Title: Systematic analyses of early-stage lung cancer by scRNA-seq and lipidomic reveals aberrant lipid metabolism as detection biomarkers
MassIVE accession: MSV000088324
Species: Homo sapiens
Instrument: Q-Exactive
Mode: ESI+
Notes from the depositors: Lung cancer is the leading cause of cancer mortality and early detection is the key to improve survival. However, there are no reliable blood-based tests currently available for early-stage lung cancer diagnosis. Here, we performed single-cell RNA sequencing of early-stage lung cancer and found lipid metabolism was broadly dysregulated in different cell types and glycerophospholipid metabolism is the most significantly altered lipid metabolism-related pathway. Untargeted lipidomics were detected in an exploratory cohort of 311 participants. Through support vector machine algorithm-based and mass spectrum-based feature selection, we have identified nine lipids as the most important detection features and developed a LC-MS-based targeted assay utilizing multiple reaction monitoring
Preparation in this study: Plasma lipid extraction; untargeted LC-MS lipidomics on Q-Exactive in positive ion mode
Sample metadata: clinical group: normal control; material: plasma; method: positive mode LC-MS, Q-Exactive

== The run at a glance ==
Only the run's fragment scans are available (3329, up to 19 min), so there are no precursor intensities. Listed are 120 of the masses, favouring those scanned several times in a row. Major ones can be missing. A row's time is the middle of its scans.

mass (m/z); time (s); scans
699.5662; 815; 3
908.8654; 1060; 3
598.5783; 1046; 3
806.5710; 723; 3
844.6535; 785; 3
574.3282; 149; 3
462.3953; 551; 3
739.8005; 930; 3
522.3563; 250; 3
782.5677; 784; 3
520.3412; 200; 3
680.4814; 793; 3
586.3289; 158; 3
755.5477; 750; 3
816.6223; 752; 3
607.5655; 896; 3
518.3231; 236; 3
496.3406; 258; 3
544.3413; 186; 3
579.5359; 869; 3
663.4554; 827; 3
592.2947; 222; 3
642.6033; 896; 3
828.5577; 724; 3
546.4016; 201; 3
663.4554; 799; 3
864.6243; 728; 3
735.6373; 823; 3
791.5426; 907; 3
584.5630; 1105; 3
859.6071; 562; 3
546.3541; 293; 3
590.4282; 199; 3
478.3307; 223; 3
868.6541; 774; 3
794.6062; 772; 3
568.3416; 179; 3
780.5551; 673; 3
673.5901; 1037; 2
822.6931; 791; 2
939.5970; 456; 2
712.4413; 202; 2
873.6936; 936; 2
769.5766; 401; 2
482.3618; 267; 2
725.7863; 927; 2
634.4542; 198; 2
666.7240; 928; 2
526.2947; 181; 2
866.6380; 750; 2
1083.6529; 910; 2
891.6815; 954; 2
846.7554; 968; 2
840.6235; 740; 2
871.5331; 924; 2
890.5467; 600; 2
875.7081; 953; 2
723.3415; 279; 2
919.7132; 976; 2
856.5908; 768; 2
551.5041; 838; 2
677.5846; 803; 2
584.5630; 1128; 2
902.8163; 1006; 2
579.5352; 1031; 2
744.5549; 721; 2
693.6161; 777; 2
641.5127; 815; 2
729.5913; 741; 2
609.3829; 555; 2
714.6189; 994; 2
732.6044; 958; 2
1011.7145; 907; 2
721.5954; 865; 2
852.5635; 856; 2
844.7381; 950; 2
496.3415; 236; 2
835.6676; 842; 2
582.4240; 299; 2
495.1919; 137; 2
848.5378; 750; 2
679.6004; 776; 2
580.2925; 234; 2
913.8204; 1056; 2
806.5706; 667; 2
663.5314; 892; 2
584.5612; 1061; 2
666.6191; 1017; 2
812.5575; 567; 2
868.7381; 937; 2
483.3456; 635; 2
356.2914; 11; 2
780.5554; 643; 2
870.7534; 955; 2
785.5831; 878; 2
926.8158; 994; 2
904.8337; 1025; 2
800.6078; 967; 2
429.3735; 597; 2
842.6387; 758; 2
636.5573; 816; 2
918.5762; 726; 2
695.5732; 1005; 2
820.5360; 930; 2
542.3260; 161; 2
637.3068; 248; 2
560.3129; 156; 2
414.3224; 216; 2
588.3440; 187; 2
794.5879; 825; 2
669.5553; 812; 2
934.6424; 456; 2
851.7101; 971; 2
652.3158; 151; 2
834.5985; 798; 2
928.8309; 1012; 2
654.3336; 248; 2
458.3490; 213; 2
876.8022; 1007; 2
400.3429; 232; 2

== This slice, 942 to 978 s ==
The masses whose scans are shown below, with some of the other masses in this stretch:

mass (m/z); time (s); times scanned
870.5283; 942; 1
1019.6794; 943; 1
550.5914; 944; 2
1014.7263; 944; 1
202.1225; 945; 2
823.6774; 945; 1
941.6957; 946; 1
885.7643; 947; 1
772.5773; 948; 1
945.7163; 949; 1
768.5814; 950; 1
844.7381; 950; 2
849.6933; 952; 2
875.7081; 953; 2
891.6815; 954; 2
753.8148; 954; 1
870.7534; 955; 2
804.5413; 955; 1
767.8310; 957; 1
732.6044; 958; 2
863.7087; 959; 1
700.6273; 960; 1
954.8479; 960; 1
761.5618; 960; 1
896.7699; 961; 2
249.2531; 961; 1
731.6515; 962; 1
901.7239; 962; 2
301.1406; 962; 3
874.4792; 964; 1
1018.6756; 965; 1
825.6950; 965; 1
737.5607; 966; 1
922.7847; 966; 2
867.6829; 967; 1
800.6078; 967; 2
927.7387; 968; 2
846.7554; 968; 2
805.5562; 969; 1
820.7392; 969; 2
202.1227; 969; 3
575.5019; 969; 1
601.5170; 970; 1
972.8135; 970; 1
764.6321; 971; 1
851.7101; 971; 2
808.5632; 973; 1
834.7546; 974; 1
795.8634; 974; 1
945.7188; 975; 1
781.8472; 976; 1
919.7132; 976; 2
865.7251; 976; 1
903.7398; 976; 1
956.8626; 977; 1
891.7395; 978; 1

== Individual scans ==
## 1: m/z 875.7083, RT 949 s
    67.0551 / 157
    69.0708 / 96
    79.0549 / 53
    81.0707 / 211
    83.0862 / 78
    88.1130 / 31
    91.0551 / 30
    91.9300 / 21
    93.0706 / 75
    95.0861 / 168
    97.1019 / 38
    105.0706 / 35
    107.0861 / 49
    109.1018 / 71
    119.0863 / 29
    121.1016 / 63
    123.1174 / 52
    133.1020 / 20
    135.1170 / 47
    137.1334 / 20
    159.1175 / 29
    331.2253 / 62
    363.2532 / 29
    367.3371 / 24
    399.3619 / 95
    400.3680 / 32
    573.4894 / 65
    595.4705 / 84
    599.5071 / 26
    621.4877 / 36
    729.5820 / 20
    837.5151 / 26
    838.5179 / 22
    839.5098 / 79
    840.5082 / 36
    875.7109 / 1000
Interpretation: Ion formula probably C55H96NaO6+.
Peak assignments: m/z 67.0551 C5H7+ | m/z 69.0708 C5H9+ | m/z 79.0549 C6H7+ | m/z 81.0707 C6H9+ | m/z 83.0862 C6H11+ | m/z 91.0551 C7H7+ | m/z 93.0706 C7H9+ | m/z 95.0861 C7H11+ | m/z 97.1019 C7H13+ | m/z 105.0706 C8H9+ | m/z 107.0861 C8H11+ | m/z 109.1018 C8H13+ | m/z 119.0863 C9H11+ | m/z 121.1016 C9H13+ | m/z 123.1174 C9H15+ | m/z 133.1020 C10H13+ | m/z 135.1170 C10H15+ | m/z 137.1334 C10H17+ | m/z 159.1175 C12H15+ | m/z 331.2253 C19H32NaO3+ | m/z 595.4705 C37H64NaO4+ | m/z 729.5820 C47H78NaO4+ | m/z 875.7109 C55H96NaO6+ (precursor)

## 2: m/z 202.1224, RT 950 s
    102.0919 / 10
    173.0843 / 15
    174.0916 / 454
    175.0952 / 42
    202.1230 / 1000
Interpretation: Tentatively 6-ethoxy-2,4-dimethylquinoline, CCOc1ccc2nc(C)cc(C)c2c1 (C13H15NO, [M+H]+). (p = 0.66).
Structure candidates for C13H15NO [M+H]+, most likely first: 6-ethoxy-2,4-dimethylquinoline, CCOc1ccc2nc(C)cc(C)c2c1, p=66% | something else, p=34%
Peak assignments: m/z 174.0916 C11H12NO+ (C2H4 lost) | m/z 202.1230 C13H16NO+ (precursor)

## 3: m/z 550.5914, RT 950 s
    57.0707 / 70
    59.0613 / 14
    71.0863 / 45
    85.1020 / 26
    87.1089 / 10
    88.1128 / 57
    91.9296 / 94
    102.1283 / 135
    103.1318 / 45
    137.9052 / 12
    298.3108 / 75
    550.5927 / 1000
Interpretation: Tentatively N-octadecylnonadecanamide, CCCCCCCCCCCCCCCCCCNC(=O)CCCCCCCCCCCCCCCCCC or a related isomer (C37H75NO, [M+H]+). This scan alone may not settle the call. (p = 0.51).
Structure candidates for C37H75NO [M+H]+, most likely first: N-octadecylnonadecanamide, CCCCCCCCCCCCCCCCCCNC(=O)CCCCCCCCCCCCCCCCCC, p=17% | N-methyl-N-octadecyloctadecanamide, CCCCCCCCCCCCCCCCCCN(C)C(=O)CCCCCCCCCCCCCCCCC, p=17% | something else, p=66%
Peak assignments: m/z 57.0707 C4H9+ | m/z 71.0863 C5H11+ | m/z 85.1020 C6H13+ | m/z 88.1128 C5H14N+ | m/z 102.1283 C6H16N+ | m/z 298.3108 C19H40NO+ | m/z 550.5927 C37H76NO+ (precursor)

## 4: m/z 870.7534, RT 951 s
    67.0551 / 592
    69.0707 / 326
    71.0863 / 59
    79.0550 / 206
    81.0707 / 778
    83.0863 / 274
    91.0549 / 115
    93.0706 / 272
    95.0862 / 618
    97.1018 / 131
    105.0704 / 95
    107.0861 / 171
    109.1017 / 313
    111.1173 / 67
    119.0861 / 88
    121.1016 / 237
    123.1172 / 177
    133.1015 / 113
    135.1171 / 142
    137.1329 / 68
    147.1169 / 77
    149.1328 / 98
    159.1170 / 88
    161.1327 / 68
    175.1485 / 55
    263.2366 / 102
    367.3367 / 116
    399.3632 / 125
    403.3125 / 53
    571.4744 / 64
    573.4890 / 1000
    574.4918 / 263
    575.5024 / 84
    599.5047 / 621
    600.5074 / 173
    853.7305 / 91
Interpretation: Lipid: TG 52:5 (C55H96O6, [M+NH4]+).
Peak assignments: m/z 67.0551 C5H7+ | m/z 69.0707 C5H9+ | m/z 71.0863 C5H11+ | m/z 79.0550 C6H7+ | m/z 81.0707 C6H9+ | m/z 83.0863 C6H11+ | m/z 91.0549 C7H7+ | m/z 93.0706 C7H9+ | m/z 95.0862 C7H11+ | m/z 97.1018 C7H13+ | m/z 105.0704 C8H9+ | m/z 107.0861 C8H11+ | m/z 109.1017 C8H13+ | m/z 111.1173 C8H15+ | m/z 119.0861 C9H11+ | m/z 121.1016 C9H13+ | m/z 123.1172 C9H15+ | m/z 133.1015 C10H13+ | m/z 135.1171 C10H15+ | m/z 137.1329 C10H17+ | m/z 147.1169 C11H15+ | m/z 149.1328 C11H17+ | m/z 159.1170 C12H15+ | m/z 161.1327 C12H17+ | m/z 175.1485 C13H19+ | m/z 263.2366 C18H31O+ | m/z 367.3367 C27H43+ | m/z 399.3632 C28H47O+ | m/z 571.4744 C37H63O4+ | m/z 573.4890 C37H65O4+ | m/z 575.5024 C37H67O4+ | m/z 599.5047 C39H67O4+ | m/z 853.7305 C55H97O6+ (NH3 lost)

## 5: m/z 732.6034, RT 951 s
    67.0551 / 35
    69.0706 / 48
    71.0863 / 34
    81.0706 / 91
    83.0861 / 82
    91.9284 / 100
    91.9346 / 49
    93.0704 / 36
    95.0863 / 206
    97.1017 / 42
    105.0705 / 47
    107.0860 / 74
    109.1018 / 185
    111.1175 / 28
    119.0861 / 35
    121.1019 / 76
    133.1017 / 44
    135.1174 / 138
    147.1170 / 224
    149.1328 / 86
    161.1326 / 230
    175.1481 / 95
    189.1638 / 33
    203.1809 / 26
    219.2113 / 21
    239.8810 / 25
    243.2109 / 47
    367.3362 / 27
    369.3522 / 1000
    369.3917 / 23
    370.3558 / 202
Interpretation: Low-mass fragments fit 149.1328 C11H17+, 135.1174 C10H15+, 121.1019 C9H13+, 109.1018 C8H13+, 107.0860 C8H11+, 95.0863 C7H11+, 83.0861 C6H11+, 81.0706 C6H9+. Candidate ion formulas, none certain: C41H82NO9+ 0.18. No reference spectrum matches.

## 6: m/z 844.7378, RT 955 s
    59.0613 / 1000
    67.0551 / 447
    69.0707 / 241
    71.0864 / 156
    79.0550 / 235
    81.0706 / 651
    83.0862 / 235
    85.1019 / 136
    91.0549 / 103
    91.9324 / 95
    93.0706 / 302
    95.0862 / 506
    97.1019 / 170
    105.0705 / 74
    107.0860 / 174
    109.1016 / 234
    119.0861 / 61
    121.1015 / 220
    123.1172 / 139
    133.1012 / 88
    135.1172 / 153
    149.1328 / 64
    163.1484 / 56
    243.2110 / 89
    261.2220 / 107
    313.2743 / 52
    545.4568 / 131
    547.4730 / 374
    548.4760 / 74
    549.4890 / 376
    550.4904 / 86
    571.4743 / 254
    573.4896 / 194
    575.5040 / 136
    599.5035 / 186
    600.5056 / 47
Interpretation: Lipid: TG 50:4 (C53H94O6, [M+NH4]+).
Peak assignments: m/z 67.0551 C5H7+ | m/z 69.0707 C5H9+ | m/z 71.0864 C5H11+ | m/z 79.0550 C6H7+ | m/z 81.0706 C6H9+ | m/z 83.0862 C6H11+ | m/z 85.1019 C6H13+ | m/z 91.0549 C7H7+ | m/z 93.0706 C7H9+ | m/z 95.0862 C7H11+ | m/z 97.1019 C7H13+ | m/z 105.0705 C8H9+ | m/z 107.0860 C8H11+ | m/z 109.1016 C8H13+ | m/z 119.0861 C9H11+ | m/z 121.1015 C9H13+ | m/z 123.1172 C9H15+ | m/z 133.1012 C10H13+ | m/z 135.1172 C10H15+ | m/z 149.1328 C11H17+ | m/z 163.1484 C12H19+ | m/z 243.2110 C18H27+ | m/z 261.2220 C18H29O+ | m/z 313.2743 C19H37O3+ | m/z 545.4568 C35H61O4+ | m/z 547.4730 C35H63O4+ | m/z 549.4890 C35H65O4+ | m/z 571.4743 C37H63O4+ | m/z 573.4896 C37H65O4+ | m/z 575.5040 C37H67O4+ | m/z 599.5035 C39H67O4+

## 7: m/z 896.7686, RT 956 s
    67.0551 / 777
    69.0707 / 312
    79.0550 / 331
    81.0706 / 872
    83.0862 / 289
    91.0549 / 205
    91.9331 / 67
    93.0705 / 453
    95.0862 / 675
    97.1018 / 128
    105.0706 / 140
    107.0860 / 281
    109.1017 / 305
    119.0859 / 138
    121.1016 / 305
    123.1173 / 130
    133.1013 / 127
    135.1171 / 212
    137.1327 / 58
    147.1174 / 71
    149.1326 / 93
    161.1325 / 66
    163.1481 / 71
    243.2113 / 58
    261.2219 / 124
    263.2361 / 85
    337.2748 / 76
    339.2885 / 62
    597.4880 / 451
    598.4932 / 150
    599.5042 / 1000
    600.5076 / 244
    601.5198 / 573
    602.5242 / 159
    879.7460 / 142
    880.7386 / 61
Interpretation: triacylglycerol; TG 54:6; C57H98O6; [M+NH4]+.
Peak assignments: m/z 67.0551 C5H7+ | m/z 69.0707 C5H9+ | m/z 79.0550 C6H7+ | m/z 81.0706 C6H9+ | m/z 83.0862 C6H11+ | m/z 91.0549 C7H7+ | m/z 93.0705 C7H9+ | m/z 95.0862 C7H11+ | m/z 97.1018 C7H13+ | m/z 105.0706 C8H9+ | m/z 107.0860 C8H11+ | m/z 109.1017 C8H13+ | m/z 119.0859 C9H11+ | m/z 121.1016 C9H13+ | m/z 123.1173 C9H15+ | m/z 133.1013 C10H13+ | m/z 135.1171 C10H15+ | m/z 137.1327 C10H17+ | m/z 147.1174 C11H15+ | m/z 149.1326 C11H17+ | m/z 161.1325 C12H17+ | m/z 163.1481 C12H19+ | m/z 243.2113 C18H27+ | m/z 261.2219 C18H29O+ | m/z 337.2748 C21H37O3+ | m/z 597.4880 C39H65O4+ | m/z 599.5042 C39H67O4+ | m/z 601.5198 C39H69O4+ | m/z 879.7460 C57H99O6+ (NH3 lost) | m/z 880.7386 C56H98NO6+ (CH4 lost)

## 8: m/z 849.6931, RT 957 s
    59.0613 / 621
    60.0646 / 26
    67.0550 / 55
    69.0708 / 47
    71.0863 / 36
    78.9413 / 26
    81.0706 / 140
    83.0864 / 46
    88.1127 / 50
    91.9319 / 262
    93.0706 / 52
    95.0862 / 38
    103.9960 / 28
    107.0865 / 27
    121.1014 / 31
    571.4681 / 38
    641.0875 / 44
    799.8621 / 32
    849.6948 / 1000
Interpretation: Appears at about the same time as scan 6, and the two masses fit one molecule, C53H94O6, as [M+NH4]+ there and [M+Na]+ here. That would make the ion C53H94NaO6+.

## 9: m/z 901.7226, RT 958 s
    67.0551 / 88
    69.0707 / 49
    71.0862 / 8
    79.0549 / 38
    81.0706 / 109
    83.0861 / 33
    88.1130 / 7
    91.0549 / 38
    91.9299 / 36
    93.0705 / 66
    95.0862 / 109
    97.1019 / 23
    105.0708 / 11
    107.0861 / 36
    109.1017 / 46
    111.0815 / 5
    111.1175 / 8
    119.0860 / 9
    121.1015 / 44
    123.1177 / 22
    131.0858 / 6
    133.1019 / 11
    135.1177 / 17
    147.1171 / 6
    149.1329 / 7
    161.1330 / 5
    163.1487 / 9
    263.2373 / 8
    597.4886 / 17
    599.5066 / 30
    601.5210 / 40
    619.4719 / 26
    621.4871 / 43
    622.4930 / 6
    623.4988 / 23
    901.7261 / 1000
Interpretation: Elutes with scan 7, and together they fit one molecule, C57H98O6, as [M+NH4]+ there and [M+Na]+ here. So this ion is probably C57H98NaO6+.
Peak assignments: m/z 67.0551 C5H7+ | m/z 69.0707 C5H9+ | m/z 71.0862 C5H11+ | m/z 79.0549 C6H7+ | m/z 81.0706 C6H9+ | m/z 83.0861 C6H11+ | m/z 91.0549 C7H7+ | m/z 93.0705 C7H9+ | m/z 95.0862 C7H11+ | m/z 97.1019 C7H13+ | m/z 105.0708 C8H9+ | m/z 107.0861 C8H11+ | m/z 109.1017 C8H13+ | m/z 111.0815 C7H11O+ | m/z 111.1175 C8H15+ | m/z 119.0860 C9H11+ | m/z 121.1015 C9H13+ | m/z 123.1177 C9H15+ | m/z 131.0858 C10H11+ | m/z 133.1019 C10H13+ | m/z 135.1177 C10H15+ | m/z 147.1171 C11H15+ | m/z 149.1329 C11H17+ | m/z 161.1330 C12H17+ | m/z 163.1487 C12H19+ | m/z 901.7261 C57H98NaO6+ (precursor)

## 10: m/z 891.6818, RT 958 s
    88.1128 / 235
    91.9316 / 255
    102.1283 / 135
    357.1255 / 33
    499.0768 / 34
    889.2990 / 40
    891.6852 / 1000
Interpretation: Elutes with scan 4, and together they fit one molecule, C55H96O6, as [M+NH4]+ there and [M+K]+ here. Going by this scan only: Low-mass fragments fit 102.1283 C6H16N+, 88.1128 C5H14N+. No formula scored well. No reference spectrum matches.

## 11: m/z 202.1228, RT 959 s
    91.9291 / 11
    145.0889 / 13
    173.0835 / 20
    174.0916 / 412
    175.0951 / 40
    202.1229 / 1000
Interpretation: Tentatively 6-ethoxy-2,4-dimethylquinoline, CCOc1ccc2nc(C)cc(C)c2c1 (C13H15NO, [M+H]+). (p = 0.67).
Structure candidates for C13H15NO [M+H]+, most likely first: 6-ethoxy-2,4-dimethylquinoline, CCOc1ccc2nc(C)cc(C)c2c1, p=67% | something else, p=33%
Peak assignments: m/z 174.0916 C11H12NO+ (C2H4 lost) | m/z 202.1229 C13H16NO+ (precursor)

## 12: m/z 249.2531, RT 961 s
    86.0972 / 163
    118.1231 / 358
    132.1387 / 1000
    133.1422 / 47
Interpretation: Low-mass fragments fit 132.1387 C7H18NO+, 118.1231 C6H16NO+. No formula scored well. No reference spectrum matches.

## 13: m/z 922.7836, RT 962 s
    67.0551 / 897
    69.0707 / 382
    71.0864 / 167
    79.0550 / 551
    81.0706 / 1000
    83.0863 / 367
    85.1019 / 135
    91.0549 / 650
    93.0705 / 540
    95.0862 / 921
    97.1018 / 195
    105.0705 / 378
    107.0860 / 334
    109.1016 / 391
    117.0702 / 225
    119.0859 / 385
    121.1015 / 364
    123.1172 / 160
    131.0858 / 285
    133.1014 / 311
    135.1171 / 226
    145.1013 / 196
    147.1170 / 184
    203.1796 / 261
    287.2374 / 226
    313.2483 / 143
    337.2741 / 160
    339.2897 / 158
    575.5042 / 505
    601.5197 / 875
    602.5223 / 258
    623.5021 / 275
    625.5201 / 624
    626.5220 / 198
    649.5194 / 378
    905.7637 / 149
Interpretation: [M+NH4]+ of TG 56:7, C59H100O6 (rule-based lipid annotation). Only the total of carbons and double bonds is known.
Peak assignments: m/z 67.0551 C5H7+ | m/z 69.0707 C5H9+ | m/z 71.0864 C5H11+ | m/z 79.0550 C6H7+ | m/z 81.0706 C6H9+ | m/z 83.0863 C6H11+ | m/z 85.1019 C6H13+ | m/z 91.0549 C7H7+ | m/z 93.0705 C7H9+ | m/z 95.0862 C7H11+ | m/z 97.1018 C7H13+ | m/z 105.0705 C8H9+ | m/z 107.0860 C8H11+ | m/z 109.1016 C8H13+ | m/z 117.0702 C9H9+ | m/z 119.0859 C9H11+ | m/z 121.1015 C9H13+ | m/z 123.1172 C9H15+ | m/z 131.0858 C10H11+ | m/z 133.1014 C10H13+ | m/z 135.1171 C10H15+ | m/z 145.1013 C11H13+ | m/z 147.1170 C11H15+ | m/z 203.1796 C15H23+ | m/z 287.2374 C20H31O+ | m/z 337.2741 C21H37O3+ | m/z 339.2897 C21H39O3+ | m/z 575.5042 C37H67O4+ | m/z 601.5197 C39H69O4+ | m/z 623.5021 C41H67O4+ | m/z 625.5201 C41H69O4+ | m/z 649.5194 C43H69O4+ | m/z 905.7637 C59H101O6+ (NH3 lost)

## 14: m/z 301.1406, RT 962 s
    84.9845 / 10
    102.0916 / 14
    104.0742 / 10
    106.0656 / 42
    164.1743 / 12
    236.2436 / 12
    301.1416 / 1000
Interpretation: Ion formula probably C16H22NaO4+. This scan alone may not settle the call.

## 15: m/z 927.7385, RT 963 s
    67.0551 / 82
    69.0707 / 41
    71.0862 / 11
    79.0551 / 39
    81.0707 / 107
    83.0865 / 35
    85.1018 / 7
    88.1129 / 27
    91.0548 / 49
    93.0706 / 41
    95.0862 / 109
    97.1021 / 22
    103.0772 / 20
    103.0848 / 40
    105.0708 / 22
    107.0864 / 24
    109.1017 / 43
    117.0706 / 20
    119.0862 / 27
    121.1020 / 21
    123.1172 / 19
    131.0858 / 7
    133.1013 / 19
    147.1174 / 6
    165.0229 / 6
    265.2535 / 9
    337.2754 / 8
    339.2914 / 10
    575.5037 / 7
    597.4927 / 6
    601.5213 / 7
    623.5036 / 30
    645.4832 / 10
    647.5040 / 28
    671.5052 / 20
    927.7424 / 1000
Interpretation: Appears at about the same time as scan 13, and together they fit one molecule, C59H100O6, as [M+NH4]+ there and [M+Na]+ here. That would make the ion C59H100NaO6+.
Peak assignments: m/z 67.0551 C5H7+ | m/z 69.0707 C5H9+ | m/z 71.0862 C5H11+ | m/z 79.0551 C6H7+ | m/z 81.0707 C6H9+ | m/z 83.0865 C6H11+ | m/z 85.1018 C6H13+ | m/z 91.0548 C7H7+ | m/z 93.0706 C7H9+ | m/z 95.0862 C7H11+ | m/z 97.1021 C7H13+ | m/z 105.0708 C8H9+ | m/z 107.0864 C8H11+ | m/z 109.1017 C8H13+ | m/z 117.0706 C9H9+ | m/z 119.0862 C9H11+ | m/z 121.1020 C9H13+ | m/z 123.1172 C9H15+ | m/z 131.0858 C10H11+ | m/z 133.1013 C10H13+ | m/z 147.1174 C11H15+ | m/z 339.2914 C21H39O3+ | m/z 671.5052 C43H68NaO4+ | m/z 927.7424 C59H100NaO6+ (precursor)

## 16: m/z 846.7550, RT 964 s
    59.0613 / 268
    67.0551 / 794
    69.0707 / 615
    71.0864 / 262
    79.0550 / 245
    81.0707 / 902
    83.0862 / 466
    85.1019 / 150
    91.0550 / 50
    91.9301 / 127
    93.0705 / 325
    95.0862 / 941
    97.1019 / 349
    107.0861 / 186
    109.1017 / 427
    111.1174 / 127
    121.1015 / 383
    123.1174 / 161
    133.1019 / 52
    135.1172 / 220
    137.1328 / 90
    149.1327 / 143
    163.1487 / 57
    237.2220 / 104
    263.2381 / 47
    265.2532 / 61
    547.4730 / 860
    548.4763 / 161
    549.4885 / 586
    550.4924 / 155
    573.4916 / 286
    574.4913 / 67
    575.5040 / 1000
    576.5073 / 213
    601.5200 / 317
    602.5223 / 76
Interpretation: Level 3: TG 50:3 | C53H96O6 | [M+NH4]+. Sum composition; the individual chains are not resolved.
Peak assignments: m/z 67.0551 C5H7+ | m/z 69.0707 C5H9+ | m/z 71.0864 C5H11+ | m/z 79.0550 C6H7+ | m/z 81.0707 C6H9+ | m/z 83.0862 C6H11+ | m/z 85.1019 C6H13+ | m/z 91.0550 C7H7+ | m/z 93.0705 C7H9+ | m/z 95.0862 C7H11+ | m/z 97.1019 C7H13+ | m/z 107.0861 C8H11+ | m/z 109.1017 C8H13+ | m/z 111.1174 C8H15+ | m/z 121.1015 C9H13+ | m/z 123.1174 C9H15+ | m/z 133.1019 C10H13+ | m/z 135.1172 C10H15+ | m/z 137.1328 C10H17+ | m/z 149.1327 C11H17+ | m/z 163.1487 C12H19+ | m/z 237.2220 C16H29O+ | m/z 263.2381 C18H31O+ | m/z 265.2532 C18H33O+ | m/z 547.4730 C35H63O4+ | m/z 549.4885 C35H65O4+ | m/z 573.4916 C37H65O4+ | m/z 575.5040 C37H67O4+ | m/z 601.5200 C39H69O4+

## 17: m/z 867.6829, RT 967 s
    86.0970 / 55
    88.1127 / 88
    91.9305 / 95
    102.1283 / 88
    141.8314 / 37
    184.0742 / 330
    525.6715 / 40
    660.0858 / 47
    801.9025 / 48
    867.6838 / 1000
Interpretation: Comes out with scan 16, and the two masses fit one molecule, C53H96O6, as [M+NH4]+ there and [M+K]+ here. Without that clue: Low-mass fragments fit 102.1283 C6H16N+, 88.1127 C5H14N+, 86.0970 C5H12N+. No formula scored well. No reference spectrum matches.

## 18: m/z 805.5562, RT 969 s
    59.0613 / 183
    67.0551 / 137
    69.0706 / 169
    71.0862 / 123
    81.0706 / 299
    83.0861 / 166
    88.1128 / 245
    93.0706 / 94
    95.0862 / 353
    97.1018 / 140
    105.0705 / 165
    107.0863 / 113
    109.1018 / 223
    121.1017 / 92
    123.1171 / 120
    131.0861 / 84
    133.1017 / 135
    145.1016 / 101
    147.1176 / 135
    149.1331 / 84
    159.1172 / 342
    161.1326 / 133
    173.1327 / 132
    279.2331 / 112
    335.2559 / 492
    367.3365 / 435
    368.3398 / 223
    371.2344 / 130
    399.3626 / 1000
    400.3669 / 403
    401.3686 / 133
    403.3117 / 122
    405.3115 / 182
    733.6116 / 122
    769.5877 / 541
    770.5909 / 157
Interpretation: Low-mass fragments fit 159.1172 C12H15+, 149.1331 C11H17+, 147.1176 C11H15+, 145.1016 C11H13+, 133.1017 C10H13+, 131.0861 C10H11+, 123.1171 C9H15+, 121.1017 C9H13+, 109.1018 C8H13+, 107.0863 C8H11+, 105.0705 C8H9+, 97.1018 C7H13+, 95.0862 C7H11+, 93.0706 C7H9+, 88.1128 C5H14N+, 83.0861 C6H11+, 81.0706 C6H9+, 71.0862 C5H11+, 69.0706 C5H9+, 67.0551 C5H7+, 59.0613 C2H7N2+. No formula scored well. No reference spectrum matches.

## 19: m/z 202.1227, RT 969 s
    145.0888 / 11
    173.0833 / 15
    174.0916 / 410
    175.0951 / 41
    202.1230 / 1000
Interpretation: Tentatively 6-ethoxy-2,4-dimethylquinoline, CCOc1ccc2nc(C)cc(C)c2c1 (C13H15NO, [M+H]+). (p = 0.67).
Structure candidates for C13H15NO [M+H]+, most likely first: 6-ethoxy-2,4-dimethylquinoline, CCOc1ccc2nc(C)cc(C)c2c1, p=67% | something else, p=33%
Peak assignments: m/z 174.0916 C11H12NO+ (C2H4 lost) | m/z 202.1230 C13H16NO+ (precursor)

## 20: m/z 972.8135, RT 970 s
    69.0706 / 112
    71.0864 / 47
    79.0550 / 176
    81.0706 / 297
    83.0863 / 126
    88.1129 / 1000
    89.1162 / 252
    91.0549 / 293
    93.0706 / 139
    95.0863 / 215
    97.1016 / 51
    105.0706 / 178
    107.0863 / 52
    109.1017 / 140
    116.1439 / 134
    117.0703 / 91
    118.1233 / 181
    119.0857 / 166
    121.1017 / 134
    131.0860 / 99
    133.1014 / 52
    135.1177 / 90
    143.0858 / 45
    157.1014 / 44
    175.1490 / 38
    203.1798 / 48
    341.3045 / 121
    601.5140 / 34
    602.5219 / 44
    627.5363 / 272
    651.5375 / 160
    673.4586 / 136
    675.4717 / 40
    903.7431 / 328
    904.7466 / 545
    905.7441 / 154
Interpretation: Ion formula probably C58H111NNaO8+. Another ion of the same compound would help confirm this. (p = 0.65).
Peak assignments: m/z 69.0706 C5H9+ | m/z 71.0864 C5H11+ | m/z 79.0550 C6H7+ | m/z 81.0706 C6H9+ | m/z 83.0863 C6H11+ | m/z 88.1129 C5H14N+ | m/z 91.0549 C7H7+ | m/z 93.0706 C7H9+ | m/z 95.0863 C7H11+ | m/z 97.1016 C7H13+ | m/z 105.0706 C8H9+ | m/z 107.0863 C8H11+ | m/z 109.1017 C8H13+ | m/z 116.1439 C7H18N+ | m/z 117.0703 C9H9+ | m/z 118.1233 C6H16NO+ | m/z 119.0857 C9H11+ | m/z 121.1017 C9H13+ | m/z 131.0860 C10H11+ | m/z 133.1014 C10H13+ | m/z 135.1177 C10H15+ | m/z 143.0858 C11H11+ | m/z 157.1014 C12H13+ | m/z 203.1798 C15H23+ | m/z 341.3045 C21H41O3+ | m/z 602.5219 C38H68NO4+ | m/z 627.5363 C39H72NaO4+

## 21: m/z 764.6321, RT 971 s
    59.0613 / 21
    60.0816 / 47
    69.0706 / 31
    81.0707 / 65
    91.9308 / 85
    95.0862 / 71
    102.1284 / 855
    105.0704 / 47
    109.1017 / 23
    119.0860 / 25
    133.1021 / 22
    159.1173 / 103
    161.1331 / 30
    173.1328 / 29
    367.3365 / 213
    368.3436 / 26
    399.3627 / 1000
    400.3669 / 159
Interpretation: Low-mass fragments fit 159.1173 C12H15+, 102.1284 C6H16N+, 95.0862 C7H11+, 81.0707 C6H9+. No formula scored well. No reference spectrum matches.

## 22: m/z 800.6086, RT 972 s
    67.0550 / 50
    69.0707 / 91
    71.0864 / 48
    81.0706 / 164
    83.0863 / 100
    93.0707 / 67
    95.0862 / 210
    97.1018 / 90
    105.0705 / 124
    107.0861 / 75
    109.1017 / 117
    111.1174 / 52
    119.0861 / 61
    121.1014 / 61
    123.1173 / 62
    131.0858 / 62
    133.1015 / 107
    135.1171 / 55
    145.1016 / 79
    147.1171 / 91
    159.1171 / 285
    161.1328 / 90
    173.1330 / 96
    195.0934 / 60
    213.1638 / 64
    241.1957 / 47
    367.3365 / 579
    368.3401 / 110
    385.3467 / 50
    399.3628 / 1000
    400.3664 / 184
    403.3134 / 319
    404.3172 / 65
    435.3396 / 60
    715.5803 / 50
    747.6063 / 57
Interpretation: Low-mass fragments fit 173.1330 C13H17+, 161.1328 C12H17+, 159.1171 C12H15+, 147.1171 C11H15+, 145.1016 C11H13+, 135.1171 C10H15+, 133.1015 C10H13+, 131.0858 C10H11+, 123.1173 C9H15+, 121.1014 C9H13+, 119.0861 C9H11+, 111.1174 C8H15+, 109.1017 C8H13+, 107.0861 C8H11+, 105.0705 C8H9+, 97.1018 C7H13+, 95.0862 C7H11+, 93.0707 C7H9+, 83.0863 C6H11+, 81.0706 C6H9+, 69.0707 C5H9+. No formula scored well. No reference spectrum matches.

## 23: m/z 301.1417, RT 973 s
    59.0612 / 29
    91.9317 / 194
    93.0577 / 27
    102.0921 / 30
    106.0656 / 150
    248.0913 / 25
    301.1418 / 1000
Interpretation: Low-mass fragments fit 106.0656 C7H8N+, 59.0612 C2H7N2+. No formula scored well. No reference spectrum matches.

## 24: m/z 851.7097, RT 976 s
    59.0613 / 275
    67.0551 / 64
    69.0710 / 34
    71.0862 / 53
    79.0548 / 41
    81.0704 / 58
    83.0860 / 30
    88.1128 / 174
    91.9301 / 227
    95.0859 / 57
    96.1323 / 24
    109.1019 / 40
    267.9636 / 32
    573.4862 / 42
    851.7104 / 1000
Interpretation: This mass peaks at the same time as that of scan 16, and the two masses fit one molecule, C53H96O6, as [M+NH4]+ there and [M+Na]+ here. So this ion is probably C53H96NaO6+.

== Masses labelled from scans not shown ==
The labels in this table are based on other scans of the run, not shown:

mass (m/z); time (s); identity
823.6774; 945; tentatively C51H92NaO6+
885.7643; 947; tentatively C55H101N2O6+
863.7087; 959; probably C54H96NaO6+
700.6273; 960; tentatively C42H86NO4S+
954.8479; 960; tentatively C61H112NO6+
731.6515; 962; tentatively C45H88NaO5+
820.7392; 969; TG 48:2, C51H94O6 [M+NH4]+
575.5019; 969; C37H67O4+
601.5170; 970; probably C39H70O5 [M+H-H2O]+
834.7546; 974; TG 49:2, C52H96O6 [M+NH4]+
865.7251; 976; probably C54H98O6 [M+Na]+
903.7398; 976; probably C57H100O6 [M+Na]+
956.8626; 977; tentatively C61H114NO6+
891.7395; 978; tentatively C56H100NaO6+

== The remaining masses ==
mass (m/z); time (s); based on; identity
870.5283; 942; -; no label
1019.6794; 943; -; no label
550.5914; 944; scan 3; tentatively N-octadecylnonadecanamide or an isomer, C37H75NO [M+H]+, usually a lab contaminant
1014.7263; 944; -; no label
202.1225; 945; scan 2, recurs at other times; tentatively 6-ethoxy-2,4-dimethylquinoline, C13H15NO [M+H]+ (perhaps background, or a peak's tail)
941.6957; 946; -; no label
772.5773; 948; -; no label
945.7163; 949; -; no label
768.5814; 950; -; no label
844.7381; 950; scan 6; TG 50:4, C53H94O6 [M+NH4]+
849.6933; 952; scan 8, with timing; probably [M+Na]+ of the molecule that gives 844.7381 (TG 50:4)
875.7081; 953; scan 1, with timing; probably [M+Na]+ of the molecule that gives 870.7534 (TG 52:5)
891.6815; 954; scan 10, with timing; probably [M+K]+ of the molecule that gives 870.7534 (TG 52:5)
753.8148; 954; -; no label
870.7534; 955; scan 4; TG 52:5, C55H96O6 [M+NH4]+
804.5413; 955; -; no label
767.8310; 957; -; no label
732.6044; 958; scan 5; no label
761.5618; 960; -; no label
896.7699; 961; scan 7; TG 54:6, C57H98O6 [M+NH4]+
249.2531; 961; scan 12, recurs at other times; no label (perhaps background, or a peak's tail)
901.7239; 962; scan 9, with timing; probably [M+Na]+ of the molecule that gives 896.7699 (TG 54:6)
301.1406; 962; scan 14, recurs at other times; tentatively C16H22NaO4+ (perhaps background, or a peak's tail)
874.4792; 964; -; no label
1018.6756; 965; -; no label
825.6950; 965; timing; probably [M+Na]+ of the molecule that gives 820.7392 (TG 48:2)
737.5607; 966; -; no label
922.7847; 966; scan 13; TG 56:7, C59H100O6 [M+NH4]+
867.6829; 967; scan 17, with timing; probably [M+K]+ of the molecule that gives 846.7554 (TG 50:3)
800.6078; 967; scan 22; no label
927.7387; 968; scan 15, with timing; probably [M+Na]+ of the molecule that gives 922.7847 (TG 56:7)
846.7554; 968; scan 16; TG 50:3, C53H96O6 [M+NH4]+
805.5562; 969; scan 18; no label
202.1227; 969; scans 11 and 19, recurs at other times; tentatively 6-ethoxy-2,4-dimethylquinoline, C13H15NO [M+H]+ (perhaps background, or a peak's tail)
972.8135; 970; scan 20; tentatively C58H111NNaO8+
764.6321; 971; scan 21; no label
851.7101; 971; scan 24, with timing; probably [M+Na]+ of the molecule that gives 846.7554 (TG 50:3)
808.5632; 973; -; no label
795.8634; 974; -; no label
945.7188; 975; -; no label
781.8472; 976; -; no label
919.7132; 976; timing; probably [M+K]+ of the molecule that gives 903.7398 (C57H100O6)

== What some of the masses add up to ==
- At 950 s, 2 masses probably come from one molecule, TG 50:4 (C53H94O6): 844.7381 [M+NH4]+ and 849.6933 [M+Na]+.
- At 955 s, 3 masses probably come from one molecule, TG 52:5 (C55H96O6): 870.7534 [M+NH4]+, 875.7081 [M+Na]+ and 891.6815 [M+K]+.
- At 961 s, 2 masses probably come from one molecule, TG 54:6 (C57H98O6): 896.7699 [M+NH4]+ and 901.7239 [M+Na]+.
- At 966 s, 2 masses probably come from one molecule, TG 56:7 (C59H100O6): 922.7847 [M+NH4]+ and 927.7387 [M+Na]+.
- At 968 s, 3 masses probably come from one molecule, TG 50:3 (C53H96O6): 846.7554 [M+NH4]+, 851.7101 [M+Na]+ and 867.6829 [M+K]+.
- At 969 s, 2 masses probably come from one molecule, TG 48:2 (C51H94O6): 820.7392 [M+NH4]+ and 825.6950 [M+Na]+.
- At 976 s, 2 masses probably come from one molecule, C57H100O6: 903.7398 [M+Na]+ and 919.7132 [M+K]+.